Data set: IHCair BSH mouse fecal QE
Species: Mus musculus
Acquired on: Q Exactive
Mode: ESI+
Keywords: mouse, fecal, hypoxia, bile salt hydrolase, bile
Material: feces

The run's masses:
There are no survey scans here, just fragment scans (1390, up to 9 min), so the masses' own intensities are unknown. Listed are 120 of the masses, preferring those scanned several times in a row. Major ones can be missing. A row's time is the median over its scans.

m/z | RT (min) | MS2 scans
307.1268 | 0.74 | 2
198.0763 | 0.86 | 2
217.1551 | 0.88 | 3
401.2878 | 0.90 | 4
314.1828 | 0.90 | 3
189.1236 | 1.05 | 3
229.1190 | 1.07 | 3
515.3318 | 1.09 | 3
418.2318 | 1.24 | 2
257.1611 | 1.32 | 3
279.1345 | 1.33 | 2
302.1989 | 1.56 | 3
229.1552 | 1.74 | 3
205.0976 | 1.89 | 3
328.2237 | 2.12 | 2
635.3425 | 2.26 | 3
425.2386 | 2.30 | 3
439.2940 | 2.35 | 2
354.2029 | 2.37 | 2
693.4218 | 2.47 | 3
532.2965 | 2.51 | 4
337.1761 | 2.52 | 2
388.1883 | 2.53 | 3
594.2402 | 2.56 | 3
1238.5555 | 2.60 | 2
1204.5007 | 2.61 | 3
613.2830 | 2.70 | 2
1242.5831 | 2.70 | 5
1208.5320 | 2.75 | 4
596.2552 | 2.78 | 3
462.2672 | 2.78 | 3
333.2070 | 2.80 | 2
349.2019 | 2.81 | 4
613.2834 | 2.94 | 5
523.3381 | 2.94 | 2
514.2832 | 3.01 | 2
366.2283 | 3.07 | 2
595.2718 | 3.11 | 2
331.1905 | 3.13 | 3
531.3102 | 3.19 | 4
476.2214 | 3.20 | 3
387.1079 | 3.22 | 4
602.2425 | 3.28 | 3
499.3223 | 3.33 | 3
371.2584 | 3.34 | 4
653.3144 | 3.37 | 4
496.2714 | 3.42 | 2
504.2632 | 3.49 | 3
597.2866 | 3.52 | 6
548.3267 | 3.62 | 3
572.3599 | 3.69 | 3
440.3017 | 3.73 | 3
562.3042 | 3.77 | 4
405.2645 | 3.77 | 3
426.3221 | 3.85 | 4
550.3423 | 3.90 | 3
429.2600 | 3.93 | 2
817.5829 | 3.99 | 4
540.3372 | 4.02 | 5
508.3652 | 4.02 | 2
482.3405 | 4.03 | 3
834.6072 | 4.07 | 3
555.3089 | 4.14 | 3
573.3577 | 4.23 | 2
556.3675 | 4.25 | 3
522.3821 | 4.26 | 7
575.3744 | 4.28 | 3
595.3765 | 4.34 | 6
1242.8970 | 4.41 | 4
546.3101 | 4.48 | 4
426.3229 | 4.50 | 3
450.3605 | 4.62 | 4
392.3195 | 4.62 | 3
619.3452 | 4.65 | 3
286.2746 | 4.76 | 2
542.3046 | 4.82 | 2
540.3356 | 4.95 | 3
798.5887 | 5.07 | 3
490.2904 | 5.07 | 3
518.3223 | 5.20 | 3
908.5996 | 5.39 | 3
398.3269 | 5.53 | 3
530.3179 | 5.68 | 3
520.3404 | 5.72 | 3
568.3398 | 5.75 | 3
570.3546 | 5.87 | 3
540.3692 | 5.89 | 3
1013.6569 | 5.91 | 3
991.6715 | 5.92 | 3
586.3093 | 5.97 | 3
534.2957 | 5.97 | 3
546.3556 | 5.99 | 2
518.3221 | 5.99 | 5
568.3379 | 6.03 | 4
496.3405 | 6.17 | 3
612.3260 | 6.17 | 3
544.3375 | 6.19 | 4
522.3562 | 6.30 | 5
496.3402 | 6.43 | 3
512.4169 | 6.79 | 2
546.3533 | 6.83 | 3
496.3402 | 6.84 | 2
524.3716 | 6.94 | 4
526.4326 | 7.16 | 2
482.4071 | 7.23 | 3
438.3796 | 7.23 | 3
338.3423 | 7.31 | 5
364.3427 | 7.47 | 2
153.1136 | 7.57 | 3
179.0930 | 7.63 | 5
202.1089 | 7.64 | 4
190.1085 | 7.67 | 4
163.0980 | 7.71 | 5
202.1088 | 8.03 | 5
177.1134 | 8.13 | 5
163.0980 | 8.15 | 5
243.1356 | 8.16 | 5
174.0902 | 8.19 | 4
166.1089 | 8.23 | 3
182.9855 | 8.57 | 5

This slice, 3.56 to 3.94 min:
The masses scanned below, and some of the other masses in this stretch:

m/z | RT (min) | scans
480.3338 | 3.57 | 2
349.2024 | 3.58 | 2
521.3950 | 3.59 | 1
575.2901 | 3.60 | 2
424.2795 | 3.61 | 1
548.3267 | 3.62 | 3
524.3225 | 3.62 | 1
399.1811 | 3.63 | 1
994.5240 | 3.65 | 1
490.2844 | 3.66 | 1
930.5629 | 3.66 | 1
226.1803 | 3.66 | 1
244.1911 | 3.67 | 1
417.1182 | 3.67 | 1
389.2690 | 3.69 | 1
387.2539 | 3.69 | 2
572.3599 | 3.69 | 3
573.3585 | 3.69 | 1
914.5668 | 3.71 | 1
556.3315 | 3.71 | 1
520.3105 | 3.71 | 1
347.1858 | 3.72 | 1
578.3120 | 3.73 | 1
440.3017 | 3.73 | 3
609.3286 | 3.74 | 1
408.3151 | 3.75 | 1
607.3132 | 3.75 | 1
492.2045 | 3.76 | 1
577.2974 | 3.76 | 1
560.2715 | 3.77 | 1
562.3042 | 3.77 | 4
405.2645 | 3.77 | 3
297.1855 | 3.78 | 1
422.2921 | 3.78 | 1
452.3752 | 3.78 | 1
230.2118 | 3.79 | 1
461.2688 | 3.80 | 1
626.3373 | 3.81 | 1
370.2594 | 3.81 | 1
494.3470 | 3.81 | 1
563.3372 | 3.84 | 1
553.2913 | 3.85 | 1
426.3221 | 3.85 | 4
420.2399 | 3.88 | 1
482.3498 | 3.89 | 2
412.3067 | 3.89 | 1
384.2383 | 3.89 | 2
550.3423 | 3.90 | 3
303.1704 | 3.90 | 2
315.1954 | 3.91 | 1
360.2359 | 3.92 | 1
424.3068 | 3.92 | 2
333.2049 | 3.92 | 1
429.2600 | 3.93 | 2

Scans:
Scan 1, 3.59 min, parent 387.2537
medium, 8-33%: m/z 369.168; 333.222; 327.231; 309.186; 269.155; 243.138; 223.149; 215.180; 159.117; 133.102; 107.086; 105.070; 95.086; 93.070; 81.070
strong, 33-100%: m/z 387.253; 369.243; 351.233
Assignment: The ion is C24H35O4+. Confidence 1.00. Likely class: Steroids and steroid derivatives. May be an in-source fragment.
Peak formulas, by exact mass: 387.253 precursor; 369.243 C24H33O3+ (loss of H2O); 351.233 C24H31O2+ (loss of 2 H2O); 333.222 C24H29O+ (loss of 3 H2O); 309.186 C21H25O2+; 269.155 C18H21O2+; 243.138 C16H19O2+; 223.149 C17H19+; 215.180 C16H23+; 159.117 C12H15+; 133.102 C10H13+; 107.086 C8H11+; 105.070 C8H9+; 95.086 C7H11+; 93.070 C7H9+; 81.070 C6H9+

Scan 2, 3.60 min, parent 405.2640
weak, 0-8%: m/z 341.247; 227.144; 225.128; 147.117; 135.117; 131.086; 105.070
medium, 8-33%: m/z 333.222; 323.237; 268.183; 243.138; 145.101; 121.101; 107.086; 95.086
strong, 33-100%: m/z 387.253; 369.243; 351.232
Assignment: The ion is C24H37O5+. Confidence 1.00. Likely class: Steroids and steroid derivatives. May be an in-source fragment.
Peak formulas, by exact mass: 387.253 C24H35O4+ (loss of H2O); 369.243 C24H33O3+ (loss of 2 H2O); 351.232 C24H31O2+ (loss of 3 H2O); 341.247 C23H33O2+ (loss of CH2O2 + H2O); 333.222 C24H29O+; 323.237 C23H31O+; 268.183 C19H24O+•; 243.138 C16H19O2+; 227.144 C16H19O+; 147.117 C11H15+; 145.101 C11H13+; 135.117 C10H15+; 131.086 C10H11+; 121.101 C9H13+; 107.086 C8H11+; 105.070 C8H9+; 95.086 C7H11+

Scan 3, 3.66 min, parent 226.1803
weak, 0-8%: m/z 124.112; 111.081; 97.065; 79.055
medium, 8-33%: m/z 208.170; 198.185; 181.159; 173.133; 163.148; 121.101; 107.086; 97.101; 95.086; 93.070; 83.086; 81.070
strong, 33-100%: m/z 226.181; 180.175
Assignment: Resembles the [M+H-H2O]+ spectrum of Brassylic acid (O=C(O)CCCCCCCCCCCC(=O)O, m/z 227.1642); the precursor differs by +HN -O. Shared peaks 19, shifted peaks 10. That gives C13H24NO2+. The scaffold is a hypothesis.
Peak formulas, by exact mass: 226.181 precursor; 208.170 C13H22NO+ (loss of H2O); 181.159 C12H21O+ (loss of CH3NO); 180.175 C12H22N+ (loss of CH2O2); 173.133 C13H17+ (loss of 2 H2O + NH3); 163.148 C12H19+ (loss of CH5NO2); 124.112 C8H14N+; 121.101 C9H13+; 111.081 C7H11O+; 107.086 C8H11+; 97.101 C7H13+; 97.065 C6H9O+; 95.086 C7H11+; 93.070 C7H9+; 83.086 C6H11+; 81.070 C6H9+; 79.055 C6H7+

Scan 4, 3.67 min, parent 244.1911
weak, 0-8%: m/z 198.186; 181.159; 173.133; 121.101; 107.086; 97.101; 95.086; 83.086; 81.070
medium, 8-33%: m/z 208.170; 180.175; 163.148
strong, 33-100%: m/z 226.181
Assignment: Ion C13H26NO3+, likely [M+H]+ of C13H25NO3; structure open. Confidence 0.99. Likely class: Fatty Acyls.
Ranked candidates for C13H25NO3 [M+H]+: 21% 13-amino-13-oxotridecanoic acid, NC(=O)CCCCCCCCCCCC(=O)O (in silico); 79% other
Peak formulas, by exact mass: 226.181 C13H24NO2+ (loss of H2O); 208.170 C13H22NO+ (loss of 2 H2O); 198.186 C12H24NO+ (loss of CH2O2); 181.159 C12H21O+ (loss of CH5NO2); 180.175 C12H22N+ (loss of CH2O2 + H2O); 173.133 C13H17+; 163.148 C12H19+; 121.101 C9H13+; 107.086 C8H11+; 97.101 C7H13+; 95.086 C7H11+; 83.086 C6H11+; 81.070 C6H9+

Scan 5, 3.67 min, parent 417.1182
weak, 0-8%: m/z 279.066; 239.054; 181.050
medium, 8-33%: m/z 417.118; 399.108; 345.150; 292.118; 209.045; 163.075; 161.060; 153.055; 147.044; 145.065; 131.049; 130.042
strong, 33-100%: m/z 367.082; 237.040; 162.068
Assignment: Level 3: related to the [M+H]+ ion of Cleomiscosin A, COc1cc(C2Oc3c(OC)cc4ccc(=O)oc4c3OC2CO)ccc1O, with +CH2O (+30.0106 Da). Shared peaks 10, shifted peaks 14. Ion C21H21O9+, neutral C21H20O9. The formula is firmer than the structure.
Peak formulas, by exact mass: 417.118 precursor; 399.108 C21H19O8+ (loss of H2O); 367.082 C20H15O7+; 279.066 C17H11O4+; 239.054 C11H11O6+; 237.040 C11H9O6+; 209.045 C10H9O5+; 181.050 C9H9O4+; 163.075 C10H11O2+; 162.068 C10H10O2+•; 161.060 C10H9O2+; 153.055 C8H9O3+; 147.044 C9H7O2+; 145.065 C10H9O+; 131.049 C9H7O+

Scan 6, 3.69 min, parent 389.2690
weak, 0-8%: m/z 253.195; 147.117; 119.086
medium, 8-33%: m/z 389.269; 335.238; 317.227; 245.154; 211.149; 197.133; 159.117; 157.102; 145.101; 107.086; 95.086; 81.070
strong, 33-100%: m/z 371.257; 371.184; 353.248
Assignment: The ion is C24H37O4+. Confidence 1.00. Likely class: Steroids and steroid derivatives.
Peak formulas, by exact mass: 389.269 precursor; 371.257 C24H35O3+ (loss of H2O); 353.248 C24H33O2+ (loss of 2 H2O); 335.238 C24H31O+ (loss of 3 H2O); 317.227 C24H29+; 253.195 C19H25+; 245.154 C16H21O2+; 211.149 C16H19+; 197.133 C15H17+; 159.117 C12H15+; 157.102 C12H13+; 147.117 C11H15+; 145.101 C11H13+; 119.086 C9H11+; 107.086 C8H11+; 95.086 C7H11+; 81.070 C6H9+

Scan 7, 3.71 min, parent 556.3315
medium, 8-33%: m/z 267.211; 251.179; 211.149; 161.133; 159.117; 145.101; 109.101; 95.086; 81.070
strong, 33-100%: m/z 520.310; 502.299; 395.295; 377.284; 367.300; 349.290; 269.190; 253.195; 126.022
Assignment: Ion C29H50NO7S+, likely [M+H]+ of C29H49NO7S; structure open. Confidence 0.85. Likely class: Steroids and steroid derivatives.
Peak formulas, by exact mass: 520.310 C29H46NO5S+ (loss of 2 H2O); 502.299 C29H44NO4S+ (loss of 3 H2O); 395.295 C27H39O2+; 377.284 C27H37O+; 367.300 C26H39O+; 349.290 C26H37+; 269.190 C19H25O+; 267.211 C20H27+; 253.195 C19H25+; 251.179 C19H23+; 211.149 C16H19+; 161.133 C12H17+; 159.117 C12H15+; 145.101 C11H13+; 126.022 C2H8NO3S+; 109.101 C8H13+; 95.086 C7H11+; 81.070 C6H9+

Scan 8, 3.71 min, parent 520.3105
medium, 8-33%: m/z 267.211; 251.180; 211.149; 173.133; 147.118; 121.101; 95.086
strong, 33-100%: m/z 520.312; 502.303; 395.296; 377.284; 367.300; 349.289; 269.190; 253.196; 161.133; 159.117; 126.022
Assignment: Appears at about the same time as scan 7, and together they fit one molecule, C29H49NO7S, as [M+H]+ there and [M+H-2H2O]+ here. Without that clue: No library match. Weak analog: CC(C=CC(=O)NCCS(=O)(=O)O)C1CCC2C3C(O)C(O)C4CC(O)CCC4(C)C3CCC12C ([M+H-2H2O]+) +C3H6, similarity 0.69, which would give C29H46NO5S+. Ranked ion formulas (unconfirmed): C29H46NO5S+ 0.80. If C29H46NO5S+: fragment formulas: 395.296 C27H39O2+, 377.284 C27H37O+, 367.300 C26H39O+, 349.289 C26H37+, 269.190 C19H25O+, 267.211 C20H27+, 253.196 C19H25+, 251.180 C19H23+, 211.149 C16H19+, 173.133 C13H17+, 161.133 C12H17+, 159.117 C12H15+, 147.118 C11H15+, 126.022 C2H8NO3S+, 121.101 C9H13+, 95.086 C7H11+.

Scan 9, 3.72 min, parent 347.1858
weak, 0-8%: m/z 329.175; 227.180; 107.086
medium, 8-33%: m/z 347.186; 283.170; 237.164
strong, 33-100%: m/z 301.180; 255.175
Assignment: Ion C20H27O5+, likely [M+H]+ of C20H26O5; structure open. Confidence 0.93.
Peak formulas, by exact mass: 347.186 precursor; 329.175 C20H25O4+ (loss of H2O); 301.180 C19H25O3+ (loss of CH2O2); 283.170 C19H23O2+ (loss of CH2O2 + H2O); 255.175 C18H23O+ (loss of C2H4O4); 237.164 C18H21+; 227.180 C17H23+; 107.086 C8H11+

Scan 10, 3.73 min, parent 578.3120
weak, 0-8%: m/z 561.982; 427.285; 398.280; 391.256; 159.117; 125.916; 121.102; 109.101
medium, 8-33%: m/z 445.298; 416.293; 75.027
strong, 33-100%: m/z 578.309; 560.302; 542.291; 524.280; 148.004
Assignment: Elutes with scan 7, and the two masses fit one molecule, C29H49NO7S, as [M+H]+ there and [M+Na]+ here. From this scan alone: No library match. Ranked ion formulas (unconfirmed): C29H49NNaO7S+ 0.44. Precursor loses H2O to 560.302, 2 H2O to 542.291, 3 H2O to 524.280.

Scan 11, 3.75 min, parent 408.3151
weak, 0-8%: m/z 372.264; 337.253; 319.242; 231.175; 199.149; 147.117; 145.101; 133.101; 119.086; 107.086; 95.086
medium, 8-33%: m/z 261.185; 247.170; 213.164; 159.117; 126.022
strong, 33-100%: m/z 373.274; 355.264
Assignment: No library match. No formula scored well. By mass alone: 159.117 C12H15+, 147.117 C11H15+, 145.101 C11H13+, 133.101 C10H13+, 119.086 C9H11+, 107.086 C8H11+, 95.086 C7H11+.

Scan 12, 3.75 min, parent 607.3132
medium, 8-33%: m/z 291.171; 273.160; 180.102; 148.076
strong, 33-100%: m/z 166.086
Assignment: The ion is C33H43N4O7+. Confidence 0.97. Likely class: Tetrapyrroles and derivatives.
Peak formulas, by exact mass: 291.171 C16H23N2O3+; 273.160 C16H21N2O2+; 180.102 C10H14NO2+; 166.086 C9H12NO2+; 148.076 C9H10NO+

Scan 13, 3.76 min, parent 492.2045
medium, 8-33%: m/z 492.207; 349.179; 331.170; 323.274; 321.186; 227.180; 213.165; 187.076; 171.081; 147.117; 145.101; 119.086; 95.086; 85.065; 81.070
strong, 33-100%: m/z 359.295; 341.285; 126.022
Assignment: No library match. No formula scored well. By mass alone: 147.117 C11H15+, 145.101 C11H13+, 119.086 C9H11+, 95.086 C7H11+, 85.065 C5H9O+, 81.070 C6H9+.

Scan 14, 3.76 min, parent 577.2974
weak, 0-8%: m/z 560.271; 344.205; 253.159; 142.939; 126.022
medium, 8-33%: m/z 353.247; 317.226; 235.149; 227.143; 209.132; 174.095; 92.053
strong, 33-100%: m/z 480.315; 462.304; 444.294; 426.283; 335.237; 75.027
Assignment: Ion C27H49N2O7S2+, likely [M+NH4]+ of C27H45NO7S2; structure open. Confidence 0.88. Likely class: Steroids and steroid derivatives.
Ranked candidates for C27H45NO7S2 [M+NH4]+: 20% CSCCNC(=O)CCC(C)C1CCC2C3C(=O)CC4CC(OS(=O)(=O)O)CCC4(C)C3CC(O)C12C (in silico); 80% other
Peak formulas, by exact mass: 560.271 C27H46NO7S2+ (loss of NH3); 480.315 C27H46NO4S+ (loss of H3NO3S); 235.149 C18H19+; 227.143 C16H19O+; 174.095 C8H16NOS+; 126.022 C2H8NO3S+; 92.053 C3H10NS+; 75.027 C3H7S+

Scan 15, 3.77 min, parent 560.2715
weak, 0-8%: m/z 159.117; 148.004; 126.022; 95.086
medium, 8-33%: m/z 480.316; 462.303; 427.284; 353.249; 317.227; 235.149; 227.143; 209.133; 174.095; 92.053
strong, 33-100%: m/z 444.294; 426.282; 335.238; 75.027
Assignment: Appears at about the same time as scan 14, and the two masses fit one molecule, C27H45NO7S2, as [M+NH4]+ there and [M+H]+ here. That would make the ion C27H46NO7S2+.
Ranked candidates for C27H45NO7S2 [M+H]+: 12% CSCCNC(=O)CCC(C)C1CCC2C3C(=O)CC4CC(OS(=O)(=O)O)CCC4(C)C3CC(O)C12C (in silico); 88% other
Peak formulas, by exact mass: 480.316 C27H46NO4S+ (loss of SO3); 462.303 C27H44NO3S+ (loss of H2O4S); 444.294 C23H42NO7+; 426.282 C24H42O4S+•; 353.249 C24H33O2+; 335.238 C24H31O+; 317.227 C24H29+; 235.149 C18H19+; 227.143 C16H19O+; 209.133 C16H17+; 174.095 C8H16NOS+; 159.117 C12H15+; 126.022 C2H8NO3S+; 95.086 C7H11+; 92.053 C3H10NS+; 75.027 C3H7S+

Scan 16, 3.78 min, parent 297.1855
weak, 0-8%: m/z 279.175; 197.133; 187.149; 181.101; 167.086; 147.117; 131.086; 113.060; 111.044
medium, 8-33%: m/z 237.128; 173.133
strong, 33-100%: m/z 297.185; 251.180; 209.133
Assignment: Ion C20H25O2+, likely [M+H]+ of C20H24O2; structure open. Confidence 0.94.
Ranked candidates for C20H24O2 [M+H]+: 44% CC(C)c1ccc2c(c1)CCC1C3=C(CCC21C)C(=O)OC3; 56% other
Peak formulas, by exact mass: 297.185 precursor; 279.175 C20H23O+ (loss of H2O); 251.180 C19H23+ (loss of CH2O2); 237.128 C17H17O+ (loss of C3H8O); 209.133 C16H17+ (loss of C4H8O2); 197.133 C15H17+; 187.149 C14H19+; 181.101 C14H13+; 173.133 C13H17+; 167.086 C13H11+; 147.117 C11H15+; 131.086 C10H11+; 113.060 C6H9O2+; 111.044 C6H7O2+

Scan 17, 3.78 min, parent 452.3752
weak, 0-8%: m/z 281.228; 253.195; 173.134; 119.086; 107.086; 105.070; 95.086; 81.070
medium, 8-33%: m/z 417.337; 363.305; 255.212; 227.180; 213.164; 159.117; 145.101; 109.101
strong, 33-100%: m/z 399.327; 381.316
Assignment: Ion C27H50NO4+, likely [M+NH4]+ of C27H46O4; structure open. Confidence 0.97.
Ranked candidates for C27H46O4 [M+NH4]+: 12% 3alpha,7alpha,12alpha-trihydroxy-5beta-cholestan-26-al, CC(C=O)CCCC(C)C1CCC2C3C(O)CC4CC(O)CCC4(C)C3CC(O)C12C; 4% 5-Cholestene-3beta,7alpha,12alpha,25-tetrol, CC(CCCC(C)(C)O)C1CCC2C3C(O)C=C4CC(O)CCC4(C)C3CC(O)C12C; 3% CC(CCC(O)C(C)(C)O)C1CCC2C3C(O)CC4CC(=O)CCC4(C)C3CCC12C; 81% other
Peak formulas, by exact mass: 417.337 C27H45O3+ (loss of H2O + NH3); 399.327 C27H43O2+ (loss of 2 H2O + NH3); 381.316 C27H41O+; 363.305 C27H39+; 227.180 C17H23+; 213.164 C16H21+; 173.134 C13H17+; 159.117 C12H15+; 145.101 C11H13+; 119.086 C9H11+; 109.101 C8H13+; 107.086 C8H11+; 105.070 C8H9+; 95.086 C7H11+; 81.070 C6H9+

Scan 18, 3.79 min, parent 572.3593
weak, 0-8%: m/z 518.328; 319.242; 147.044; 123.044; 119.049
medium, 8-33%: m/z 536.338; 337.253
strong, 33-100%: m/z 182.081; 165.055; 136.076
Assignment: Ion C33H50NO7+, likely [M+H]+ of C33H49NO7; structure open. Confidence 1.00.
Peak formulas, by exact mass: 536.338 C33H46NO5+ (loss of 2 H2O); 518.328 C33H44NO4+ (loss of 3 H2O); 337.253 C24H33O+; 319.242 C24H31+; 182.081 C9H12NO3+; 165.055 C9H9O3+; 147.044 C9H7O2+; 136.076 C8H10NO+; 123.044 C7H7O2+; 119.049 C8H7O+

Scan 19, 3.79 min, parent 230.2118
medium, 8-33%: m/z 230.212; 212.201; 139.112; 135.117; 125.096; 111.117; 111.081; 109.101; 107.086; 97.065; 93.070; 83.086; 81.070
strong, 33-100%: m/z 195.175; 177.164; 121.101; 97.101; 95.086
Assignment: Ion C13H28NO2+, likely [M+H]+ of C13H27NO2; structure open. Confidence 0.80. Likely class: Fatty Acyls.
Ranked candidates for C13H27NO2 [M+H]+: 7% NC(=O)CCCCCCCCCCCCO (in silico); 5% 13-amino-tridecanoic acid, NCCCCCCCCCCCCC(=O)O; 5% 12-aminotridecanoic acid, CC(N)CCCCCCCCCCC(=O)O; 83% other
Peak formulas, by exact mass: 230.212 precursor; 212.201 C13H26NO+ (loss of H2O); 195.175 C13H23O+ (loss of H2O + NH3); 177.164 C13H21+ (loss of 2 H2O + NH3); 135.117 C10H15+; 125.096 C8H13O+; 121.101 C9H13+; 111.117 C8H15+; 111.081 C7H11O+; 109.101 C8H13+; 107.086 C8H11+; 97.101 C7H13+; 97.065 C6H9O+; 95.086 C7H11+; 93.070 C7H9+; 83.086 C6H11+; 81.070 C6H9+

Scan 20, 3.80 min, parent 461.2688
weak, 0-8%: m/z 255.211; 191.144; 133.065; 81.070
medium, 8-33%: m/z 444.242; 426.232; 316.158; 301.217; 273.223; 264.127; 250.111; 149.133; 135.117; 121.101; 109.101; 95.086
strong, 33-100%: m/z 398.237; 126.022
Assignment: Ion C22H41N2O6S+, likely [M+NH4]+ of C22H37NO6S; structure open. Confidence 0.97.
Peak formulas, by exact mass: 444.242 C22H38NO6S+ (loss of NH3); 426.232 C22H36NO5S+ (loss of H2O + NH3); 398.237 C21H36NO4S+ (loss of CH5NO2); 316.158 C15H26NO4S+; 301.217 C20H29O2+; 273.223 C19H29O+; 264.127 C11H22NO4S+; 255.211 C19H27+; 250.111 C10H20NO4S+; 191.144 C13H19O+; 149.133 C11H17+; 135.117 C10H15+; 133.065 C9H9O+; 126.022 C2H8NO3S+; 121.101 C9H13+; 109.101 C8H13+; 95.086 C7H11+; 81.070 C6H9+

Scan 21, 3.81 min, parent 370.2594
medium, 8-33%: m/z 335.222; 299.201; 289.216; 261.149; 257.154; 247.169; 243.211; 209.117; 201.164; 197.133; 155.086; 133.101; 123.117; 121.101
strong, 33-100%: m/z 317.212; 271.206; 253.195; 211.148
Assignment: Ion C20H36NO5+, likely [M+NH4]+ of C20H32O5; structure open. Confidence 0.98.
Peak formulas, by exact mass: 335.222 C20H31O4+ (loss of H2O + NH3); 317.212 C20H29O3+ (loss of 2 H2O + NH3); 299.201 C20H27O2+; 289.216 C19H29O2+; 271.206 C19H27O+; 257.154 C17H21O2+; 253.195 C19H25+; 243.211 C18H27+; 209.117 C12H17O3+; 201.164 C15H21+; 197.133 C15H17+; 155.086 C12H11+; 133.101 C10H13+; 123.117 C9H15+; 121.101 C9H13+

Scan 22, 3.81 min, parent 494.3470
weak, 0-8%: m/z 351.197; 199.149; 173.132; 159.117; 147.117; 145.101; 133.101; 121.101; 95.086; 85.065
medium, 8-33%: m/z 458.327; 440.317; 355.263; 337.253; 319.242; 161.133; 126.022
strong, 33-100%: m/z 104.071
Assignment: Level 3: related to the [M+H]+ ion of Ala-aMCA, CC(NC(=O)CCC(C)C1CCC2C3C(O)C(O)C4CC(O)CCC4(C)C3CCC12C)C(=O)O, with +CH2 (+14.0157 Da). 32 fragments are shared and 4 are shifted. That gives C28H47NO6 ([M+H]+). Most simply one more CH2 (methylated form or homolog), position undetermined. The link is tentative.
Peak formulas, by exact mass: 458.327 C28H44NO4+ (loss of 2 H2O); 440.317 C28H42NO3+ (loss of 3 H2O); 199.149 C15H19+; 173.132 C13H17+; 161.133 C12H17+; 159.117 C12H15+; 147.117 C11H15+; 145.101 C11H13+; 133.101 C10H13+; 121.101 C9H13+; 104.071 C4H10NO2+; 95.086 C7H11+; 85.065 C5H9O+

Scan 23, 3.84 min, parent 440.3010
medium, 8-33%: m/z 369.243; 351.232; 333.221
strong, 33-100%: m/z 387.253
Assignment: Ion C24H42NO6+, likely [M+NH4]+ of C24H38O6; structure open. Confidence 0.94. Likely class: Steroids and steroid derivatives.
Ranked candidates for C24H38O6 [M+NH4]+: 9% CC(CCC(=O)O)C1CCC2C3C(O)CC4CC(O)CCC4(C)C3C(=O)C(O)C12C; 6% CC(CCC(=O)O)C1CCC2C3C(O)CC4CC(O)CCC4(C)C3CC(=O)OC12C; 4% CC(CCC(=O)O)C1CCC2C3C(O)C(=O)C4CC(O)CCC4(C)C3CC(O)C12C; 3% CC(CC(O)C(=O)O)C1CCC2C3C(O)CC4CC(=O)CCC4(C)C3CC(O)C12C (in silico); 3% CC(CCC(=O)O)C1CCC2C3C(O)CC4CC(O)CCC4(C)C3(O)CC(=O)C12C; 75% other
Peak formulas, by exact mass: 387.253 C24H35O4+ (loss of 2 H2O + NH3); 369.243 C24H33O3+; 351.232 C24H31O2+

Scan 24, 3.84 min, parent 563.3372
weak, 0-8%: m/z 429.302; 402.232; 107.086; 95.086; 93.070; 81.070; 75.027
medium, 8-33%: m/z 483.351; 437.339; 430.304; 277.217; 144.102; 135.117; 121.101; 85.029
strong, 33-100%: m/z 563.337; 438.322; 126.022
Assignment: Ion C27H51N2O8S+, likely [M+H]+ of C27H50N2O8S; structure open. Confidence 0.91.
Ranked candidates for C27H50N2O8S [M+H]+: 19% C[N+](C)(C)CC(CC(=O)[O-])OC(=O)CCCCCCCC=CCCCCCCCC(=O)NCCS(=O)(=O)O (in silico); 81% other
Peak formulas, by exact mass: 563.337 precursor; 438.322 C25H44NO5+; 437.339 C25H45N2O4+; 429.302 C24H45O4S+; 402.232 C20H36NO5S+; 277.217 C18H29O2+; 144.102 C7H14NO2+; 135.117 C10H15+; 126.022 C2H8NO3S+; 121.101 C9H13+; 107.086 C8H11+; 95.086 C7H11+; 93.070 C7H9+; 85.029 C4H5O2+; 81.070 C6H9+; 75.027 C3H7S+

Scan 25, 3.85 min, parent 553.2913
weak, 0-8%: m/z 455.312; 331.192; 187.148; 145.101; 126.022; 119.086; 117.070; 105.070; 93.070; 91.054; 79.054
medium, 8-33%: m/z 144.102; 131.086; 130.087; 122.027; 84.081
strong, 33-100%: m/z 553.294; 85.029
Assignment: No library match. Ranked ion formulas (unconfirmed): C31H41N2O7+ 0.35. By mass alone: 145.101 C11H13+, 144.102 C7H14NO2+, 131.086 C10H11+, 130.087 C6H12NO2+, 119.086 C9H11+, 117.070 C9H9+, 105.070 C8H9+, 93.070 C7H9+, 91.054 C7H7+, 85.029 C4H5O2+, 84.081 C5H10N+, 79.054 C6H7+.

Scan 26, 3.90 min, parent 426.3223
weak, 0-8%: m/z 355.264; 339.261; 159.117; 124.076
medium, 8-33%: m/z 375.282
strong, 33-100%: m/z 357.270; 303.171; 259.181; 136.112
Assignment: Best ion formula, uncertain: C24H44NO5+. Much of the strong signal is not assigned to this ion.

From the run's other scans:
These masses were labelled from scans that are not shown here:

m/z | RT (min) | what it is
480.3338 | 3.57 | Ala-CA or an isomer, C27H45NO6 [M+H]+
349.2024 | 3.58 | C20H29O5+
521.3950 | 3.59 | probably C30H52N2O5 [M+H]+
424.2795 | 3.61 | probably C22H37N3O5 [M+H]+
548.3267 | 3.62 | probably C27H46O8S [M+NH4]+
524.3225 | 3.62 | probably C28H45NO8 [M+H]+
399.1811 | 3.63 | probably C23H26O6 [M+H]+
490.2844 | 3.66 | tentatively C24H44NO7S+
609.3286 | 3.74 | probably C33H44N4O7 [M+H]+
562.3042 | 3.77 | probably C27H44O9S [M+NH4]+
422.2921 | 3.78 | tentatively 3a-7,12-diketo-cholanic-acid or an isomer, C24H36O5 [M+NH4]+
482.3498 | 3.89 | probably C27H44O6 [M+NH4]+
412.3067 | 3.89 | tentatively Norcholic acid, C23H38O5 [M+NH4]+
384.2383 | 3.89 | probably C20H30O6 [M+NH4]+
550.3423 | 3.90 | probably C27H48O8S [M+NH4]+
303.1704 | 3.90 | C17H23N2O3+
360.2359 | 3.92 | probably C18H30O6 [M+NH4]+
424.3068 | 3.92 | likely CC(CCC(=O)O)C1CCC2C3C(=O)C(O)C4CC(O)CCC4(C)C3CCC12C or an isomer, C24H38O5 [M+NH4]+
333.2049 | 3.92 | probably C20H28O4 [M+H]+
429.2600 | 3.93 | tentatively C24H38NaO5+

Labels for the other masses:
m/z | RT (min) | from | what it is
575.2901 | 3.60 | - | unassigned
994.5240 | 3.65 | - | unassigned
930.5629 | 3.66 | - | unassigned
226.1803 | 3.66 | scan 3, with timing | probably [M+H-H2O]+ of the molecule that gives 244.1911 (C13H25NO3)
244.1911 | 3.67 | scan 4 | probably C13H25NO3 [M+H]+
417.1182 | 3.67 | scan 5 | probably C21H20O9 [M+H]+
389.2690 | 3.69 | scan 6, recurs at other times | C24H37O4+ (perhaps background, or a peak's tail)
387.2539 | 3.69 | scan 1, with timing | probably [M+H-2H2O]+ of the molecule that gives 440.3017 (C24H38O6)
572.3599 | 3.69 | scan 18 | probably C33H49NO7 [M+H]+
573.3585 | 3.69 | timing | probably [M+NH4]+ of the molecule that gives 556.3315 (C29H49NO7S)
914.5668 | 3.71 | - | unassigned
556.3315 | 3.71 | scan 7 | probably C29H49NO7S [M+H]+
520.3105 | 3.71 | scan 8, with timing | probably [M+H-2H2O]+ of the molecule that gives 556.3315 (C29H49NO7S)
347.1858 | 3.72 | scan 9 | probably C20H26O5 [M+H]+
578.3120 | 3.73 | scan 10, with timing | probably [M+Na]+ of the molecule that gives 556.3315 (C29H49NO7S)
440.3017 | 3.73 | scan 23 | probably C24H38O6 [M+NH4]+
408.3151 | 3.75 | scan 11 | unassigned
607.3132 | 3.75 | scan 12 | C33H43N4O7+
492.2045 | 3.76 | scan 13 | unassigned
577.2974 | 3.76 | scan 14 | probably C27H45NO7S2 [M+NH4]+
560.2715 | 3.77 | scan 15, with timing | probably [M+H]+ of the molecule that gives 577.2974 (C27H45NO7S2)
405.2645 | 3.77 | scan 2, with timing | probably [M+H]+ of the molecule that gives 422.2921 (tentatively 3a-7,12-diketo-cholanic-acid or an isomer)
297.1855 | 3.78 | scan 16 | probably C20H24O2 [M+H]+
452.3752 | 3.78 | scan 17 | probably C27H46O4 [M+NH4]+
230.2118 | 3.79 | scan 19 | probably C13H27NO2 [M+H]+
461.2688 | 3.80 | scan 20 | probably C22H37NO6S [M+NH4]+
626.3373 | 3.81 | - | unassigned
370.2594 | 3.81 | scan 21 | probably C20H32O5 [M+NH4]+
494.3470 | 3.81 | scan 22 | probably C28H47NO6 [M+H]+
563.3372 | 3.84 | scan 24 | probably C27H50N2O8S [M+H]+
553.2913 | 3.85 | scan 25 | unassigned
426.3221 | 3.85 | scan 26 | tentatively C24H44NO5+ (the spectrum may be mixed)
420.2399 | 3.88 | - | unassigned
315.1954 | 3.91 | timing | probably [M+H-H2O]+ of the molecule that gives 333.2049 (C20H28O4)

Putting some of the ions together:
- At 3.67 min, 2 masses probably come from one molecule, C13H25NO3: 244.1911 [M+H]+ and 226.1803 [M+H-H2O]+.
- At 3.71 min, 4 masses probably come from one molecule, C29H49NO7S: 556.3315 [M+H]+, 578.3120 [M+Na]+, 573.3585 [M+NH4]+ and 520.3105 [M+H-2H2O]+.
- At 3.73 min, 2 masses probably come from one molecule, C24H38O6: 440.3017 [M+NH4]+ and 387.2539 [M+H-2H2O]+.
- At 3.76 min, 2 masses probably come from one molecule, C27H45NO7S2: 577.2974 [M+NH4]+ and 560.2715 [M+H]+.
- At 3.78 min, 2 masses probably come from one molecule, tentatively 3a-7,12-diketo-cholanic-acid or an isomer (C24H36O5): 422.2921 [M+NH4]+ and 405.2645 [M+H]+.
- At 3.92 min, 2 masses probably come from one molecule, C20H28O4: 333.2049 [M+H]+ and 315.1954 [M+H-H2O]+.